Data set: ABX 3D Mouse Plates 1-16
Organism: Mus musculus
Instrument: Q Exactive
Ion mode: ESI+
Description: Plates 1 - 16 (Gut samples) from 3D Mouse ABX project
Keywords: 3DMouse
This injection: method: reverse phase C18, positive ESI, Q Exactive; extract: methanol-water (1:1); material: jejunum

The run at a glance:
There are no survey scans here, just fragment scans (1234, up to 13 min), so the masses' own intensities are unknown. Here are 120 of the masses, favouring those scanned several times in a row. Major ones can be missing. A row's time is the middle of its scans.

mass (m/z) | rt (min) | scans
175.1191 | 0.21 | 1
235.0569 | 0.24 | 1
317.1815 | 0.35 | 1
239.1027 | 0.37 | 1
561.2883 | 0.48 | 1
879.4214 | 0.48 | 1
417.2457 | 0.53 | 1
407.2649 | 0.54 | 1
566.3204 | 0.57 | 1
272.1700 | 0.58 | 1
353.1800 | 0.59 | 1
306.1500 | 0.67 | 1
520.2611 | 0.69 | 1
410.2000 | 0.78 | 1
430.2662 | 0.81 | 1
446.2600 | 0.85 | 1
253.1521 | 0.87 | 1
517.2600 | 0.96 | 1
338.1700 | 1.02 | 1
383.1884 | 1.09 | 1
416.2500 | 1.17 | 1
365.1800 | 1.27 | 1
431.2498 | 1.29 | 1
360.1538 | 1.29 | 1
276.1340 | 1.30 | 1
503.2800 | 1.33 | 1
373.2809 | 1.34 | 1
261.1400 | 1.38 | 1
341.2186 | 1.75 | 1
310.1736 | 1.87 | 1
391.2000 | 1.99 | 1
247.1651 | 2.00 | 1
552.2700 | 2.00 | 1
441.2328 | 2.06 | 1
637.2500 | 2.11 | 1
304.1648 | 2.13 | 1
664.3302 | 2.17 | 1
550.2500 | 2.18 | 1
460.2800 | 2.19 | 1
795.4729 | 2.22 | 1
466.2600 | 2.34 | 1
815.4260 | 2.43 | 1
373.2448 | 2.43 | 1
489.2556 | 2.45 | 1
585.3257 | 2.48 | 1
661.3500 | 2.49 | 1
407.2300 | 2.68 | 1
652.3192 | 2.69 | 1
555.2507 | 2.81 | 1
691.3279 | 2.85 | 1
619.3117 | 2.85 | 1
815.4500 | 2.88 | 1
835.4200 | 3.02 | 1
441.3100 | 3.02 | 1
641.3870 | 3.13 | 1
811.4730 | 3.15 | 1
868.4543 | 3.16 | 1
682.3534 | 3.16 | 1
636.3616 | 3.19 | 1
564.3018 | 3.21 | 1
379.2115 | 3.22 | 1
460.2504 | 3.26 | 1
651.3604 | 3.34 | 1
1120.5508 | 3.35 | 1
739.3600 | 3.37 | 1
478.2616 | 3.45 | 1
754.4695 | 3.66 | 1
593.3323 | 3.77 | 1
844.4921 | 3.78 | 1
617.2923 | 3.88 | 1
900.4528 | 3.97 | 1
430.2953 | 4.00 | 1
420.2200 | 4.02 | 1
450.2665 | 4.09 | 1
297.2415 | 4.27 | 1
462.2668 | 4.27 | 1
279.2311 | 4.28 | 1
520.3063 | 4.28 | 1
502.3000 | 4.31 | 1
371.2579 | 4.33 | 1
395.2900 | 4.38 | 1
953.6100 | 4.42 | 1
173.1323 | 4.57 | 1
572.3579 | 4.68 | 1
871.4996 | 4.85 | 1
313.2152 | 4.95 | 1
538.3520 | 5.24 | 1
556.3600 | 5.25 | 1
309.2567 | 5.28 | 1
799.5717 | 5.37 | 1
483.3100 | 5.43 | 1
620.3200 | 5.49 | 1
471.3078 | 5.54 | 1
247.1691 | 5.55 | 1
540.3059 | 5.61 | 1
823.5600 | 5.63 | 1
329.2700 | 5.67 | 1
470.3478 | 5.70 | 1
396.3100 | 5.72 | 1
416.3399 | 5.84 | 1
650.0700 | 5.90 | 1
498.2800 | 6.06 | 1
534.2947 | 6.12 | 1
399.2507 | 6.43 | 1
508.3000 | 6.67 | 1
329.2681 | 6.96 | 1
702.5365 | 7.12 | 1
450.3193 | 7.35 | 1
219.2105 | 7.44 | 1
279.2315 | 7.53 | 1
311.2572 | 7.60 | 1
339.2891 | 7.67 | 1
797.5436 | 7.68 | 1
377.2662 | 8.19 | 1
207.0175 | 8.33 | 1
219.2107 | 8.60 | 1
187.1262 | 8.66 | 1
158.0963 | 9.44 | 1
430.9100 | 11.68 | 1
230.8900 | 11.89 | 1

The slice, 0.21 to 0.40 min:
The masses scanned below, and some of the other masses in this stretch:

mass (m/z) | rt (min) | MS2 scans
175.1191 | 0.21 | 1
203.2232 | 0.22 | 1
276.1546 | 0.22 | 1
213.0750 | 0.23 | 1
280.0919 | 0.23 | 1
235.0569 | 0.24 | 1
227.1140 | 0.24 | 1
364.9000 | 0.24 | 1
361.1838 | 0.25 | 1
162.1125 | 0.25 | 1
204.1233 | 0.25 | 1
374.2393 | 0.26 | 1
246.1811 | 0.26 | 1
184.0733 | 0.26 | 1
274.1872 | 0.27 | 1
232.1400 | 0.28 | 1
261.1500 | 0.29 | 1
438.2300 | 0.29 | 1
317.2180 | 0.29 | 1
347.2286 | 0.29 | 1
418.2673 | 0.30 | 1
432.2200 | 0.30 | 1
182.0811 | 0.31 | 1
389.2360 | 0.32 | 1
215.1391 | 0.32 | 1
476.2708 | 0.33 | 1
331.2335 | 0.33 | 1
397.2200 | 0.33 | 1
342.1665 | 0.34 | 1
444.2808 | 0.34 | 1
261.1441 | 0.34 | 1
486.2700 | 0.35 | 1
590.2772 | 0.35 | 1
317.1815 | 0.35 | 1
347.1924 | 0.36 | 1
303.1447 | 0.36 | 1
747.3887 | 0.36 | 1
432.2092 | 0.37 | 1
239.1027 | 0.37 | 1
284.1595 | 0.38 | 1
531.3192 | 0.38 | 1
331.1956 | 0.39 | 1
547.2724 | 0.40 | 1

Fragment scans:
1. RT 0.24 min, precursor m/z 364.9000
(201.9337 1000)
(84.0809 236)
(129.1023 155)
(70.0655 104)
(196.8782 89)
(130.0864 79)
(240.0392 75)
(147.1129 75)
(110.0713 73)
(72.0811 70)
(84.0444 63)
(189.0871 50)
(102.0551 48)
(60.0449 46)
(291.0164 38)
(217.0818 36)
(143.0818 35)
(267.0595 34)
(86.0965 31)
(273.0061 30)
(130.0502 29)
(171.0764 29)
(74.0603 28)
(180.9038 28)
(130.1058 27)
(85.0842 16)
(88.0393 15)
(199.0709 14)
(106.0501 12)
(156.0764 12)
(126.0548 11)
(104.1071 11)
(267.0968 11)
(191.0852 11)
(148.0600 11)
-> Small ions: 147.1129 C6H15N2O2+, 130.0864 C6H12NO2+, 110.0713 C5H8N3+, 84.0809 C5H10N+, 84.0444 C4H6NO+, 72.0811 C4H10N+, 70.0655 C4H8N+. Commonly read as 84.0809 (lysine or pipecolate immonium), though other structures fit. No formula scored well. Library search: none.

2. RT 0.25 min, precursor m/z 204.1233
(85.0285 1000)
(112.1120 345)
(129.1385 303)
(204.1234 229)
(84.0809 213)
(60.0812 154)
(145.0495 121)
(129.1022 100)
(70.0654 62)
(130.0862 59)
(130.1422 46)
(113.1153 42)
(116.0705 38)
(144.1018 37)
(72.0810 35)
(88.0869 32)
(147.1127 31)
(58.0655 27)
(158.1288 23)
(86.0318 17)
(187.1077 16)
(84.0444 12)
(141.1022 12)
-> [M]+ of C9H18NO4; a weak lead is Acetylcarnitine, CC(=O)OC(CC(=O)O)C[N+](C)(C)C or something close to it. Confidence 0.69.
Annotated peaks:
- 60.0812 C3H10N+ loss of C6H8O4
- 70.0654 C4H8N+ loss of C5H10O4
- 84.0809 C5H10N+ loss of C4H8O4
- 85.0285 C4H5O2+ loss of C5H13NO2
- 112.1120 C7H14N+ loss of C2H4O4
- 130.0862 C6H12NO2+ loss of C3H6O2
- 145.0495 C6H9O4+ loss of C3H9N
- 204.1234 C9H18NO4+ (precursor)

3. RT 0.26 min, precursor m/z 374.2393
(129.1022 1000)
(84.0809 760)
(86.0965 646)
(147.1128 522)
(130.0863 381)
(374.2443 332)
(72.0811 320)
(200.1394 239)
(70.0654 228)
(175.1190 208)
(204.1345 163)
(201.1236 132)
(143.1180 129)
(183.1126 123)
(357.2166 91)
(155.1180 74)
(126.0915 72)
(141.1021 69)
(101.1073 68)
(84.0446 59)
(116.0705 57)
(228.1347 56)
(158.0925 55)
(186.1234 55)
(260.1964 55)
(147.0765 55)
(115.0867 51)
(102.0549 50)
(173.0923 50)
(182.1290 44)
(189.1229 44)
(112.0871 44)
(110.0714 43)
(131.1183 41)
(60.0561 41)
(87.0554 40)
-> [M+H]+ of C16H31N5O5; a weak lead is asparagylleucyllysine, CC(C)CC(NC(=O)C(N)CC(N)=O)C(=O)NC(CCCCN)C(=O)O or something close to it. Confidence 0.52. Class: Polypeptides.
Annotated peaks:
- 70.0654 C4H8N+
- 72.0811 C4H10N+
- 84.0446 C4H6NO+
- 84.0809 C5H10N+
- 86.0965 C5H12N+
- 101.1073 C5H13N2+
- 102.0549 C4H8NO2+
- 110.0714 C5H8N3+
- 112.0871 C5H10N3+
- 115.0867 C5H11N2O+
- 116.0705 C5H10NO2+
- 126.0915 C7H12NO+
- 130.0863 C6H12NO2+
- 131.1183 C6H15N2O+
- 141.1021 C7H13N2O+
- 143.1180 C7H15N2O+
- 147.0765 C5H11N2O3+
- 147.1128 C6H15N2O2+
- 155.1180 C8H15N2O+
- 158.0925 C6H12N3O2+
- 173.0923 C7H13N2O3+
- 175.1190 C6H15N4O2+ loss of C10H17NO3
- 182.1290 C9H16N3O+ loss of C7H16N2O4
- 183.1126 C9H15N2O2+ loss of C7H17N3O3
- 186.1234 C8H16N3O2+ loss of C8H16N2O3
- 189.1229 C8H17N2O3+ loss of C8H15N3O2
- 200.1394 C9H18N3O2+ loss of C7H14N2O3
- 201.1236 C9H17N2O3+ loss of C7H15N3O2
- 204.1345 C8H18N3O3+ loss of C8H14N2O2
- 228.1347 C10H18N3O3+ loss of C6H14N2O2
- 260.1964 C12H26N3O3+ loss of C4H6N2O2
- 374.2443 C16H32N5O5+ (precursor)
Ranked candidates for C16H31N5O5 [M+H]+:
- 21% asparagylleucyllysine, CC(C)CC(NC(=O)C(N)CC(N)=O)C(=O)NC(CCCCN)C(=O)O
- 7% asparagylisoleucyllysine, CCC(C)C(NC(=O)C(N)CC(N)=O)C(=O)NC(CCCCN)C(=O)O
- 72% something else

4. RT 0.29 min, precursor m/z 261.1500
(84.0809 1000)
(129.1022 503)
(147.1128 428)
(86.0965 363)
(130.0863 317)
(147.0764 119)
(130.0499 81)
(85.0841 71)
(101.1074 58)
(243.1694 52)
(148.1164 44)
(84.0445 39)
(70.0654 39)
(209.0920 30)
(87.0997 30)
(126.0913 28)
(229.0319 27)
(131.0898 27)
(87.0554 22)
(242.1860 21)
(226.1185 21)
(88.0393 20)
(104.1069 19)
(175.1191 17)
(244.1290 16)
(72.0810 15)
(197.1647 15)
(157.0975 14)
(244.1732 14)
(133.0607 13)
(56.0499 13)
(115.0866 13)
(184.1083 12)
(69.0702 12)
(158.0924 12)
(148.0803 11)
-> No formula scored well. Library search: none.

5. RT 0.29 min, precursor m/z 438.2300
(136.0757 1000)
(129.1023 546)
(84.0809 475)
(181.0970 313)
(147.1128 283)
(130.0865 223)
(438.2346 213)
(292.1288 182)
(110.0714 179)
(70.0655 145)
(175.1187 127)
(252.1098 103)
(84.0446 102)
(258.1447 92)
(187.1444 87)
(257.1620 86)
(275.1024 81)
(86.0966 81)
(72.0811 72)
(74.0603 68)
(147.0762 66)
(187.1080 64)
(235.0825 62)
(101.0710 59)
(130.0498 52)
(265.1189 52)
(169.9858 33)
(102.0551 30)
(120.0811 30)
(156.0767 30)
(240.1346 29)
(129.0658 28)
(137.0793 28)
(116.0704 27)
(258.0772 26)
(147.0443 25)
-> Small ions: 147.1128 C6H15N2O2+, 147.0762 C5H11N2O3+, 136.0757 C8H10NO+, 130.0865 C6H12NO2+, 130.0498 C5H8NO3+, 110.0714 C5H8N3+, 101.0710 C4H9N2O+, 86.0966 C5H12N+, 84.0809 C5H10N+, 84.0446 C4H6NO+, 74.0603 C3H8NO+, 72.0811 C4H10N+, 70.0655 C4H8N+. Commonly read as 136.0757 (tyrosine immonium), 110.0714 (histidine immonium), 84.0809 (lysine or pipecolate immonium), though other structures fit. No formula scored well. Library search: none.

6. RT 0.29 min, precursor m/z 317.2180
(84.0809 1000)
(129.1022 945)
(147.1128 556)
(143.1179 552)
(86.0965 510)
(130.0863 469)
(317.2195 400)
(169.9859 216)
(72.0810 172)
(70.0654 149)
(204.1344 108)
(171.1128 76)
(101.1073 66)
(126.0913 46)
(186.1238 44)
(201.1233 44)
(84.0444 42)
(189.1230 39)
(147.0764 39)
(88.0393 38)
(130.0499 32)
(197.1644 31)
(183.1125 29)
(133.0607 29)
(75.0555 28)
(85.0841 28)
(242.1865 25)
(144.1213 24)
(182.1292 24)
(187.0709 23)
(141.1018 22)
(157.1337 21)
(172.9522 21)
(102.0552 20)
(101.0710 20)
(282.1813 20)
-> Likely formula C14H28N4O4 ([M+H]+, ion C14H29N4O4+). Confidence 0.98. Class: Polypeptides.
Annotated peaks:
- 70.0654 C4H8N+
- 72.0810 C4H10N+
- 84.0444 C4H6NO+
- 84.0809 C5H10N+
- 86.0965 C5H12N+
- 101.1073 C5H13N2+
- 126.0913 C7H12NO+ loss of C7H17N3O3
- 130.0863 C6H12NO2+ loss of C8H17N3O2
- 143.1179 C7H15N2O+ loss of C7H14N2O3
- 147.1128 C6H15N2O2+ loss of C8H14N2O2
- 171.1128 C8H15N2O2+ loss of C6H14N2O2
- 186.1238 C8H16N3O2+ loss of C6H13NO2
- 201.1233 C9H17N2O3+ loss of C5H12N2O
- 204.1344 C8H18N3O3+ loss of C6H11NO
- 317.2195 C14H29N4O4+ (precursor)
Ranked candidates for C14H28N4O4 [M+H]+:
- 9% leucylglycyllysine, CC(C)CC(N)C(=O)NCC(=O)NC(CCCCN)C(=O)O
- 7% isoleucylglycyllysine, CCC(C)C(N)C(=O)NCC(=O)NC(CCCCN)C(=O)O
- 4% glycylisoleucyllysine, CCC(C)C(NC(=O)CN)C(=O)NC(CCCCN)C(=O)O
- 80% something else

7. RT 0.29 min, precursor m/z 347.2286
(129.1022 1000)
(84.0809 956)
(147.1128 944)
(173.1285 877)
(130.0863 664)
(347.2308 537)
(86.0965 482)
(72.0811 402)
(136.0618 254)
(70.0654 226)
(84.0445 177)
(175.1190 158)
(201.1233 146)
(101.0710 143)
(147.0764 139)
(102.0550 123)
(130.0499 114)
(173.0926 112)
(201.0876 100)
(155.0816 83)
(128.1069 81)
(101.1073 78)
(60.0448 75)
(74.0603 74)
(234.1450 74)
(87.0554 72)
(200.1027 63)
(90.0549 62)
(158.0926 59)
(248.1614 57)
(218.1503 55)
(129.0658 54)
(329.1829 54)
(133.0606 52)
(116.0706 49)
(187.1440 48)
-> Likely formula C15H30N4O5 ([M+H]+, ion C15H31N4O5+). Confidence 0.99. Class: Polypeptides.
Annotated peaks:
- 60.0448 C2H6NO+
- 70.0654 C4H8N+
- 72.0811 C4H10N+
- 74.0603 C3H8NO+
- 84.0445 C4H6NO+
- 84.0809 C5H10N+
- 86.0965 C5H12N+
- 87.0554 C3H7N2O+
- 90.0549 C3H8NO2+
- 101.0710 C4H9N2O+
- 101.1073 C5H13N2+
- 102.0550 C4H8NO2+
- 116.0706 C5H10NO2+
- 128.1069 C7H14NO+
- 129.0658 C5H9N2O2+
- 130.0499 C5H8NO3+
- 130.0863 C6H12NO2+
- 133.0606 C4H9N2O3+
- 147.0764 C5H11N2O3+
- 147.1128 C6H15N2O2+
- 155.0816 C7H11N2O2+ loss of C8H20N2O3
- 158.0926 C6H12N3O2+ loss of C9H19NO3
- 173.0926 C7H13N2O3+ loss of C8H18N2O2
- 173.1285 C8H17N2O2+ loss of C7H14N2O3
- 175.1190 C6H15N4O2+ loss of C9H16O3
- 187.1440 C9H19N2O2+ loss of C6H12N2O3
- 200.1027 C8H14N3O3+ loss of C7H17NO2
- 201.0876 C8H13N2O4+ loss of C7H18N2O
- 201.1233 C9H17N2O3+ loss of C6H14N2O2
- 218.1503 C9H20N3O3+ loss of C6H11NO2
- 234.1450 C9H20N3O4+ loss of C6H11NO
- 248.1614 C10H22N3O4+ loss of C5H9NO
- 347.2308 C15H31N4O5+ (precursor)
Ranked candidates for C15H30N4O5 [M+H]+:
- 13% isoleucylseryllysine, CCC(C)C(N)C(=O)NC(CO)C(=O)NC(CCCCN)C(=O)O
- 9% Leu-Ser-Lys, CC(C)CC(N)C(=O)NC(CO)C(=O)NC(CCCCN)C(=O)O
- 6% serylisoleucyllysine, CCC(C)C(NC(=O)C(N)CO)C(=O)NC(CCCCN)C(=O)O
- 5% serylleucyllysine, CC(C)CC(NC(=O)C(N)CO)C(=O)NC(CCCCN)C(=O)O
- 67% something else

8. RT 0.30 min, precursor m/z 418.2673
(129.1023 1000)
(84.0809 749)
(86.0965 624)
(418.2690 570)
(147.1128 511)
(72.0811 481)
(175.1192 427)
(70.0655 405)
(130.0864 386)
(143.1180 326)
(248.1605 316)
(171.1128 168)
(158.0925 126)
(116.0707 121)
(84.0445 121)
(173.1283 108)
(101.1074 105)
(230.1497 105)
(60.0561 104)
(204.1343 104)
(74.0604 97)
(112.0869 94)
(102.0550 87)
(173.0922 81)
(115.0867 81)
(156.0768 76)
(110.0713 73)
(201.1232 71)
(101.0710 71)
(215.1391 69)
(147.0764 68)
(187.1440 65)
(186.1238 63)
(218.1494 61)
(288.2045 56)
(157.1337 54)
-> Small ions: 173.0922 C7H13N2O3+, 171.1128 C8H15N2O2+, 158.0925 C6H12N3O2+, 157.1337 C8H17N2O+, 156.0768 C6H10N3O2+, 147.1128 C6H15N2O2+, 147.0764 C5H11N2O3+, 143.1180 C7H15N2O+, 130.0864 C6H12NO2+, 116.0707 C5H10NO2+, 115.0867 C5H11N2O+, 112.0869 C5H10N3+, 110.0713 C5H8N3+, 102.0550 C4H8NO2+, 101.1074 C5H13N2+, 101.0710 C4H9N2O+, 86.0965 C5H12N+, 84.0809 C5H10N+, 84.0445 C4H6NO+, 74.0604 C3H8NO+, 72.0811 C4H10N+, 70.0655 C4H8N+. Commonly read as 86.0965 (leucine or isoleucine immonium), 84.0809 (lysine or pipecolate immonium), 70.0655 (proline immonium), though other structures fit. No formula scored well. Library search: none.

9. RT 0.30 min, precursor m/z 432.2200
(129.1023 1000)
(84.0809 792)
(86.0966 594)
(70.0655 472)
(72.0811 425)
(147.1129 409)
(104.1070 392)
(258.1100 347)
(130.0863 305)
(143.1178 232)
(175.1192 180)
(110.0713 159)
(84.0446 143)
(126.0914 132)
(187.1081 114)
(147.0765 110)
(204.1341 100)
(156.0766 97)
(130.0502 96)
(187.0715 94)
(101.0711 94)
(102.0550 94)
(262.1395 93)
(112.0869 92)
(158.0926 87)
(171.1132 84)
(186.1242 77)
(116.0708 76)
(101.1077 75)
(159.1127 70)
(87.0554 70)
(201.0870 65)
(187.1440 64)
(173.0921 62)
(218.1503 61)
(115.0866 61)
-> Small ions: 173.0921 C7H13N2O3+, 159.1127 C7H15N2O2+, 158.0926 C6H12N3O2+, 156.0766 C6H10N3O2+, 147.1129 C6H15N2O2+, 147.0765 C5H11N2O3+, 143.1178 C7H15N2O+, 130.0863 C6H12NO2+, 130.0502 C5H8NO3+, 126.0914 C7H12NO+, 116.0708 C5H10NO2+, 115.0866 C5H11N2O+, 112.0869 C5H10N3+, 110.0713 C5H8N3+, 104.1070 C5H14NO+, 102.0550 C4H8NO2+, 101.1077 C5H13N2+, 101.0711 C4H9N2O+, 87.0554 C3H7N2O+, 86.0966 C5H12N+, 84.0809 C5H10N+, 84.0446 C4H6NO+, 72.0811 C4H10N+, 70.0655 C4H8N+. Commonly read as 110.0713 (histidine immonium), 104.1070 (choline), 86.0966 (leucine or isoleucine immonium), though other structures fit. No formula scored well. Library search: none.

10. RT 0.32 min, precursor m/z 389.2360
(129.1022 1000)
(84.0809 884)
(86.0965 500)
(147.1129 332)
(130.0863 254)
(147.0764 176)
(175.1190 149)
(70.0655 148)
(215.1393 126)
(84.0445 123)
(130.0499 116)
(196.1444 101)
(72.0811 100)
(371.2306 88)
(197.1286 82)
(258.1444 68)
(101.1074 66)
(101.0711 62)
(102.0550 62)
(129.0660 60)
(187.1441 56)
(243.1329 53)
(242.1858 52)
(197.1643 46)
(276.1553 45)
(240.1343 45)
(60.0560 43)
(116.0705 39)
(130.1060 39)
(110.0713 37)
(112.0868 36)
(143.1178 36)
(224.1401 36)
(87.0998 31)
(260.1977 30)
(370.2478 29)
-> Small ions: 147.1129 C6H15N2O2+, 147.0764 C5H11N2O3+, 130.0863 C6H12NO2+, 130.0499 C5H8NO3+, 129.0660 C5H9N2O2+, 102.0550 C4H8NO2+, 101.1074 C5H13N2+, 101.0711 C4H9N2O+, 86.0965 C5H12N+, 84.0809 C5H10N+, 84.0445 C4H6NO+, 72.0811 C4H10N+, 70.0655 C4H8N+. Commonly read as 86.0965 (leucine or isoleucine immonium), 84.0809 (lysine or pipecolate immonium), though other structures fit. No formula scored well. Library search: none.

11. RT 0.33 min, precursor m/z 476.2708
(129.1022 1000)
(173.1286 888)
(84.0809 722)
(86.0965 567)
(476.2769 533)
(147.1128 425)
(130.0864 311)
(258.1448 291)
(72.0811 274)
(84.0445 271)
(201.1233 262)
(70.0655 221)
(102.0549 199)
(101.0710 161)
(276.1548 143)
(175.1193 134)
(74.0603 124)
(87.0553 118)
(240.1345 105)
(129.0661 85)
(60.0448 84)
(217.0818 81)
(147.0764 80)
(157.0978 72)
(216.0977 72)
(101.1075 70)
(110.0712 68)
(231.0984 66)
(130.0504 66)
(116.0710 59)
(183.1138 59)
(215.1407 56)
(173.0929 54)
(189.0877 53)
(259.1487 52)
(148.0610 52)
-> Small ions: 173.1286 C8H17N2O2+, 147.1128 C6H15N2O2+, 147.0764 C5H11N2O3+, 130.0864 C6H12NO2+, 130.0504 C5H8NO3+, 129.0661 C5H9N2O2+, 116.0710 C5H10NO2+, 110.0712 C5H8N3+, 102.0549 C4H8NO2+, 101.1075 C5H13N2+, 101.0710 C4H9N2O+, 87.0553 C3H7N2O+, 86.0965 C5H12N+, 84.0809 C5H10N+, 84.0445 C4H6NO+, 74.0603 C3H8NO+, 72.0811 C4H10N+, 70.0655 C4H8N+, 60.0448 C2H6NO+. Commonly read as 86.0965 (leucine or isoleucine immonium), 84.0809 (lysine or pipecolate immonium), 84.0445 (glutamate or glutamine fragment), though other structures fit. Tentative formulas, best first: C20H38N5O8+ 0.16. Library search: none.

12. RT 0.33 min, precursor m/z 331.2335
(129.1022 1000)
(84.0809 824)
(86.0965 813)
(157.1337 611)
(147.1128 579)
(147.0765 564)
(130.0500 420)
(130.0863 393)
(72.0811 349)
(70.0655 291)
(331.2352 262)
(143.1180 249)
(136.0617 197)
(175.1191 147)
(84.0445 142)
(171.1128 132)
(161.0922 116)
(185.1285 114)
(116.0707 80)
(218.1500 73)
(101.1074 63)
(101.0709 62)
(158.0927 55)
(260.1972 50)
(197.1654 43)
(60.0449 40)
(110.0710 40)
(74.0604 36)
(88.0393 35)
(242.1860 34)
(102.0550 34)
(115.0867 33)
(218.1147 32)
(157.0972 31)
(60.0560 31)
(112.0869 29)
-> [M+H]+ of C15H30N4O4; a weak lead is alanylisoleucyllysine, CCC(C)C(NC(=O)C(C)N)C(=O)NC(CCCCN)C(=O)O or something close to it. Confidence 0.51. Class: Polypeptides.
Annotated peaks:
- 60.0449 C2H6NO+
- 70.0655 C4H8N+
- 72.0811 C4H10N+
- 84.0445 C4H6NO+
- 84.0809 C5H10N+
- 86.0965 C5H12N+
- 101.0709 C4H9N2O+
- 101.1074 C5H13N2+
- 116.0707 C5H10NO2+
- 130.0500 C5H8NO3+
- 130.0863 C6H12NO2+
- 143.1180 C7H15N2O+ loss of C8H16N2O3
- 147.0765 C5H11N2O3+ loss of C10H20N2O
- 147.1128 C6H15N2O2+ loss of C9H16N2O2
- 157.1337 C8H17N2O+ loss of C7H14N2O3
- 158.0927 C6H12N3O2+ loss of C9H19NO2
- 161.0922 C6H13N2O3+ loss of C9H18N2O
- 171.1128 C8H15N2O2+ loss of C7H16N2O2
- 175.1191 C6H15N4O2+ loss of C9H16O2
- 185.1285 C9H17N2O2+ loss of C6H14N2O2
- 197.1654 C11H21N2O+ loss of C4H10N2O3
- 218.1500 C9H20N3O3+ loss of C6H11NO
- 260.1972 C12H26N3O3+ loss of C3H5NO
- 331.2352 C15H31N4O4+ (precursor)
Ranked candidates for C15H30N4O4 [M+H]+:
- 8% alanylisoleucyllysine, CCC(C)C(NC(=O)C(C)N)C(=O)NC(CCCCN)C(=O)O
- 6% alanylleucyllysine, CC(C)CC(NC(=O)C(C)N)C(=O)NC(CCCCN)C(=O)O
- 86% something else

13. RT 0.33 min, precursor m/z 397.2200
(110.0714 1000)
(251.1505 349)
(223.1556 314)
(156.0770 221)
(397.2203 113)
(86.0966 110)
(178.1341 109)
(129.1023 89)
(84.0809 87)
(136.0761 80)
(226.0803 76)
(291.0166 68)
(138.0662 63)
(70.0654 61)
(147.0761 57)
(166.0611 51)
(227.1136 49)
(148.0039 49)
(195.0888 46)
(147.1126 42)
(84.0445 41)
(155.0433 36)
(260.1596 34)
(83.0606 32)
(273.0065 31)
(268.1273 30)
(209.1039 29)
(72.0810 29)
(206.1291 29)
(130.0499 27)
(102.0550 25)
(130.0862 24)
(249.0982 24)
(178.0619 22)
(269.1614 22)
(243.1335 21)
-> [M+H]+ of C17H28N6O5; a weak lead is CC(C)CC(NC(=O)C(N)Cc1cnc[nH]1)C(=O)NC(CCC(N)=O)C(=O)O or something close to it. Confidence 0.51. Class: Polypeptides.
Annotated peaks:
- 70.0654 C4H8N+
- 84.0445 C4H6NO+
- 84.0809 C5H10N+
- 86.0966 C5H12N+
- 110.0714 C5H8N3+
- 136.0761 C8H10NO+
- 138.0662 C6H8N3O+
- 147.0761 C5H11N2O3+
- 147.1126 C6H15N2O2+
- 156.0770 C6H10N3O2+
- 166.0611 C7H8N3O2+
- 178.1341 C10H16N3+
- 223.1556 C11H19N4O+ loss of C6H10N2O4
- 227.1136 C9H15N4O3+ loss of C8H14N2O2
- 251.1505 C12H19N4O2+ loss of C5H10N2O3
- 397.2203 C17H29N6O5+ (precursor)
Ranked candidates for C17H28N6O5 [M+H]+:
- 6% CC(C)CC(NC(=O)C(N)Cc1cnc[nH]1)C(=O)NC(CCC(N)=O)C(=O)O
- 4% CCC(C)C(NC(=O)C(N)Cc1cnc[nH]1)C(=O)NC(CCC(N)=O)C(=O)O
- 90% something else

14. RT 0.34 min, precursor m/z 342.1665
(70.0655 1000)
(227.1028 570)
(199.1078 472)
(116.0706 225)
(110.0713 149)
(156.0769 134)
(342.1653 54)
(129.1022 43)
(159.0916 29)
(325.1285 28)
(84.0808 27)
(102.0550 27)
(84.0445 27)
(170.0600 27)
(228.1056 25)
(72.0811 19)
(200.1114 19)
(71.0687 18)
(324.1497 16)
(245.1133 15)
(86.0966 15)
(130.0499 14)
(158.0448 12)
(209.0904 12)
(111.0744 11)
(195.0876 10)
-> Likely Pro-Glu-Pro, O=C(O)CCC(NC(=O)C1CCCN1)C(=O)N1CCCC1C(=O)O or a close isomer (C15H23N3O6, [M+H]+). Confidence 0.73. Class: Polypeptides.
Annotated peaks:
- 70.0655 C4H8N+
- 110.0713 C5H8N3+
- 116.0706 C5H10NO2+
- 156.0769 C6H10N3O2+ loss of C9H14O4
- 199.1078 C9H15N2O3+ loss of C6H9NO3
- 227.1028 C10H15N2O4+ loss of C5H9NO2
- 342.1653 C15H24N3O6+ (precursor)

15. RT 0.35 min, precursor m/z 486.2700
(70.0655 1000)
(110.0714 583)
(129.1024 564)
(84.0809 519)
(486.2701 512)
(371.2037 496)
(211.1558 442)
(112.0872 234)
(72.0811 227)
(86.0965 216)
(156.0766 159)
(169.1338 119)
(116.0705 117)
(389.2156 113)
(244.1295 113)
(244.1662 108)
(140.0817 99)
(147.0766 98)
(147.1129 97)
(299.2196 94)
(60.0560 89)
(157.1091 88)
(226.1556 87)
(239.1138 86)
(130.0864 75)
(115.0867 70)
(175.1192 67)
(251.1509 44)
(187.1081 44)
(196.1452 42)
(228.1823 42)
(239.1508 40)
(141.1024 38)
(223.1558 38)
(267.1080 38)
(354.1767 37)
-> Best ion formula, uncertain: C25H36N5O5+. This ion alone may not settle the call. Confidence 0.80.
Annotated peaks:
- 70.0655 C4H8N+
- 72.0811 C4H10N+
- 84.0809 C5H10N+
- 86.0965 C5H12N+
- 110.0714 C5H8N3+
- 112.0872 C5H10N3+
- 115.0867 C5H11N2O+
- 116.0705 C5H10NO2+
- 130.0864 C6H12NO2+
- 140.0817 C6H10N3O+
- 147.0766 C5H11N2O3+
- 147.1129 C6H15N2O2+
- 156.0766 C6H10N3O2+
- 157.1091 C6H13N4O+
- 169.1338 C9H17N2O+
- 175.1192 C6H15N4O2+
- 187.1081 C8H15N2O3+
- 196.1452 C10H18N3O+
- 211.1558 C10H19N4O+
- 226.1556 C11H20N3O2+
- 228.1823 C10H22N5O+
- 239.1138 C10H15N4O3+
- 244.1295 C10H18N3O4+
- 244.1662 C11H22N3O3+
- 251.1509 C12H19N4O2+
- 486.2701 C25H36N5O5+ (precursor)

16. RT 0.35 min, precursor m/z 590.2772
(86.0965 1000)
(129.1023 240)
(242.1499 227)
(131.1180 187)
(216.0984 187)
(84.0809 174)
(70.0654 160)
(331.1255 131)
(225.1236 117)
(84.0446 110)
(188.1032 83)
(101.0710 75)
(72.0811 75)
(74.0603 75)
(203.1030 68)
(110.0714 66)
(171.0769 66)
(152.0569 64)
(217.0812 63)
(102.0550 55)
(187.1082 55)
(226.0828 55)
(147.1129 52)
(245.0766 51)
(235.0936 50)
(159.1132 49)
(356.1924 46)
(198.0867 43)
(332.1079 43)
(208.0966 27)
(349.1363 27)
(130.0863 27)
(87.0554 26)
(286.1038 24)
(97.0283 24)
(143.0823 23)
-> Small ions: 147.1129 C6H15N2O2+, 131.1180 C6H15N2O+, 110.0714 C5H8N3+, 102.0550 C4H8NO2+, 101.0710 C4H9N2O+, 86.0965 C5H12N+, 84.0809 C5H10N+, 84.0446 C4H6NO+, 74.0603 C3H8NO+, 72.0811 C4H10N+, 70.0654 C4H8N+. Commonly read as 86.0965 (leucine or isoleucine immonium), 84.0809 (lysine or pipecolate immonium), 70.0654 (proline immonium), though other structures fit. No formula scored well. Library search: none.

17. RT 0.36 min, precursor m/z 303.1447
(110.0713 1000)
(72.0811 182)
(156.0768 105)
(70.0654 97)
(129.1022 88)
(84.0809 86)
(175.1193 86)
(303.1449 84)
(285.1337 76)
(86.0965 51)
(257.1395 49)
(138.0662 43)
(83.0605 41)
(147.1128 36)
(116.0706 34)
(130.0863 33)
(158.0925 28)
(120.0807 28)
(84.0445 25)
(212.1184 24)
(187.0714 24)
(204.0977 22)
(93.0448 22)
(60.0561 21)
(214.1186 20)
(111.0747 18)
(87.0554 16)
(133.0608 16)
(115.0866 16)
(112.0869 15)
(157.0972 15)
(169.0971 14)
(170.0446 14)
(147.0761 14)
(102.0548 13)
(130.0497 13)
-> [M+H]+ of C15H18N4O3; a weak lead is Histidinyl-Phenylalanine, NC(Cc1cnc[nH]1)C(=O)NC(Cc1ccccc1)C(=O)O or something close to it. Confidence 0.52. Class: Carboxylic acids and derivatives.
Annotated peaks:
- 70.0654 C4H8N+
- 72.0811 C4H10N+
- 83.0605 C4H7N2+
- 84.0809 C5H10N+
- 86.0965 C5H12N+
- 110.0713 C5H8N3+ loss of C10H11NO3
- 138.0662 C6H8N3O+ loss of C9H11NO2
- 156.0768 C6H10N3O2+ loss of C9H9NO
- 257.1395 C14H17N4O+ loss of CH2O2
- 285.1337 C15H17N4O2+ loss of H2O
- 303.1449 C15H19N4O3+ (precursor)
Ranked candidates for C15H18N4O3 [M+H]+:
- 34% Histidinyl-Phenylalanine, NC(Cc1cnc[nH]1)C(=O)NC(Cc1ccccc1)C(=O)O
- 5% Phe-his, NC(Cc1ccccc1)C(=O)NC(Cc1cnc[nH]1)C(=O)O
- 61% something else

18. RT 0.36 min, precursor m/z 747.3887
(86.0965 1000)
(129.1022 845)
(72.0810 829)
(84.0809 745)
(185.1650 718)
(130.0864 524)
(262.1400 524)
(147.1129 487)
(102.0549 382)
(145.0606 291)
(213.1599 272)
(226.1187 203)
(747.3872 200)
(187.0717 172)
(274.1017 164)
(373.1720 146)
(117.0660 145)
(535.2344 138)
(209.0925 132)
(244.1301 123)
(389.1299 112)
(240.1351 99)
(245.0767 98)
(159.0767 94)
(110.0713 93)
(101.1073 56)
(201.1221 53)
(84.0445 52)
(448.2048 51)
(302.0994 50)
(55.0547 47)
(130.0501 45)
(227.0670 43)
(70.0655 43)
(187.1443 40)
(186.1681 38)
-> [M+H]+ of C31H54N8O13; a weak lead is CC(C)CC(NC(=O)C(N)C(C)C)C(=O)NC(CO)C(=O)NCC(=O)NC(CCC(=O)O)C(=O)NC(CC(=O)O)C(=O)NC(CCCCN)C(=O)O or something close to it. Confidence 0.52.
Annotated peaks:
- 55.0547 C4H7+
- 70.0655 C4H8N+
- 72.0810 C4H10N+
- 84.0445 C4H6NO+
- 84.0809 C5H10N+
- 86.0965 C5H12N+
- 101.1073 C5H13N2+
- 102.0549 C4H8NO2+
- 110.0713 C5H8N3+
- 117.0660 C4H9N2O2+
- 130.0501 C5H8NO3+
- 130.0864 C6H12NO2+
- 145.0606 C5H9N2O3+
- 147.1129 C6H15N2O2+
- 159.0767 C6H11N2O3+
- 185.1650 C10H21N2O+
- 187.0717 C7H11N2O4+
- 187.1443 C9H19N2O2+
- 209.0925 C10H13N2O3+
- 213.1599 C11H21N2O2+
- 226.1187 C10H16N3O3+
- 240.1351 C11H18N3O3+
- 245.0767 C9H13N2O6+
- 448.2048 C17H30N5O9+
- 747.3872 C31H55N8O13+ (precursor)
Ranked candidates for C31H54N8O13 [M+H]+:
- 33% CC(C)CC(NC(=O)C(N)C(C)C)C(=O)NC(CO)C(=O)NCC(=O)NC(CCC(=O)O)C(=O)NC(CC(=O)O)C(=O)NC(CCCCN)C(=O)O
- 67% something else

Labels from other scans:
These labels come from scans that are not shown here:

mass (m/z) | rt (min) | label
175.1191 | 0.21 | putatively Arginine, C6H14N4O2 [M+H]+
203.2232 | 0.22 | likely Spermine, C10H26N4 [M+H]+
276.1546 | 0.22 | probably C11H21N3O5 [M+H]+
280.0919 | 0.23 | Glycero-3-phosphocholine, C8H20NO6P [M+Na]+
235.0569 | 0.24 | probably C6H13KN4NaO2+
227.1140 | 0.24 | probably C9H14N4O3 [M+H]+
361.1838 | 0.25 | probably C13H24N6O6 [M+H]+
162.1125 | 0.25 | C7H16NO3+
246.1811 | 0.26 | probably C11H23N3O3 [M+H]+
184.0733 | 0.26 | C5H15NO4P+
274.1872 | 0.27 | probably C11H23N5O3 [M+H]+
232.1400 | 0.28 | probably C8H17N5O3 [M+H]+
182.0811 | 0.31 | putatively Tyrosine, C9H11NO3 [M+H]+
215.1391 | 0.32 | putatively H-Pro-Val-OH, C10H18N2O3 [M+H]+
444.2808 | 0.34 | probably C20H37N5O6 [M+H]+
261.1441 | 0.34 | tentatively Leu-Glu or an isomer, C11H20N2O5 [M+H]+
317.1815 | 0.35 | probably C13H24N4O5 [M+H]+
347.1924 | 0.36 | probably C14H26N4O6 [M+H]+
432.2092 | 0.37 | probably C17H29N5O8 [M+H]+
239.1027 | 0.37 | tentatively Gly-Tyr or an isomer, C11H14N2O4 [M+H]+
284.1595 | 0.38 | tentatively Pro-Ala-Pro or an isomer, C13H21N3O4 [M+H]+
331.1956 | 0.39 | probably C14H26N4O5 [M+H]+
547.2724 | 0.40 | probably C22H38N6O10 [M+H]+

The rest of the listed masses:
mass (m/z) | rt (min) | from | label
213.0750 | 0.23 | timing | probably [M+K]+ of the molecule that gives 175.1191 (putatively Arginine)
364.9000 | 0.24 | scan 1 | unknown
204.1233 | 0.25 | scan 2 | tentatively Acetylcarnitine or an isomer, C9H18NO4 [M]+
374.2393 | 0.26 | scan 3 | tentatively asparagylleucyllysine or an isomer, C16H31N5O5 [M+H]+
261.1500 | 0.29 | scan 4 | unknown
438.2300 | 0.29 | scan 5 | unknown
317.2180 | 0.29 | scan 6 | probably C14H28N4O4 [M+H]+
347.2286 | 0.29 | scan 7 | probably C15H30N4O5 [M+H]+
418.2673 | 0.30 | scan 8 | unknown
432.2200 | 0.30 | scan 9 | unknown
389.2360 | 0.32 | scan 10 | unknown
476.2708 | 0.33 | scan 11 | unknown
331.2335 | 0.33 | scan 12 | tentatively alanylisoleucyllysine or an isomer, C15H30N4O4 [M+H]+
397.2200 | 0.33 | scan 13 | tentatively CC(C)CC(NC(=O)C(N)Cc1cnc[nH]1)C(=O)NC(CCC(N)=O)C(=O)O or an isomer, C17H28N6O5 [M+H]+
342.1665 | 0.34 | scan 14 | likely Pro-Glu-Pro or an isomer, C15H23N3O6 [M+H]+
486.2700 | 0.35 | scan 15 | tentatively C25H36N5O5+
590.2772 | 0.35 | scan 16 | unknown
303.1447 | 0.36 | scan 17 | tentatively Histidinyl-Phenylalanine or an isomer, C15H18N4O3 [M+H]+
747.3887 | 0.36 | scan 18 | tentatively CC(C)CC(NC(=O)C(N)C(C)C)C(=O)NC(CO)C(=O)NCC(=O)NC(CCC(=O)O)C(=O)NC(CC(=O)O)C(=O)NC(CCCCN)C(=O)O or an isomer, C31H54N8O13 [M+H]+
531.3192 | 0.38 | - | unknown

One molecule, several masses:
- At 0.21 min, 2 masses probably come from one molecule, putatively Arginine (C6H14N4O2): 175.1191 [M+H]+ and 213.0750 [M+K]+.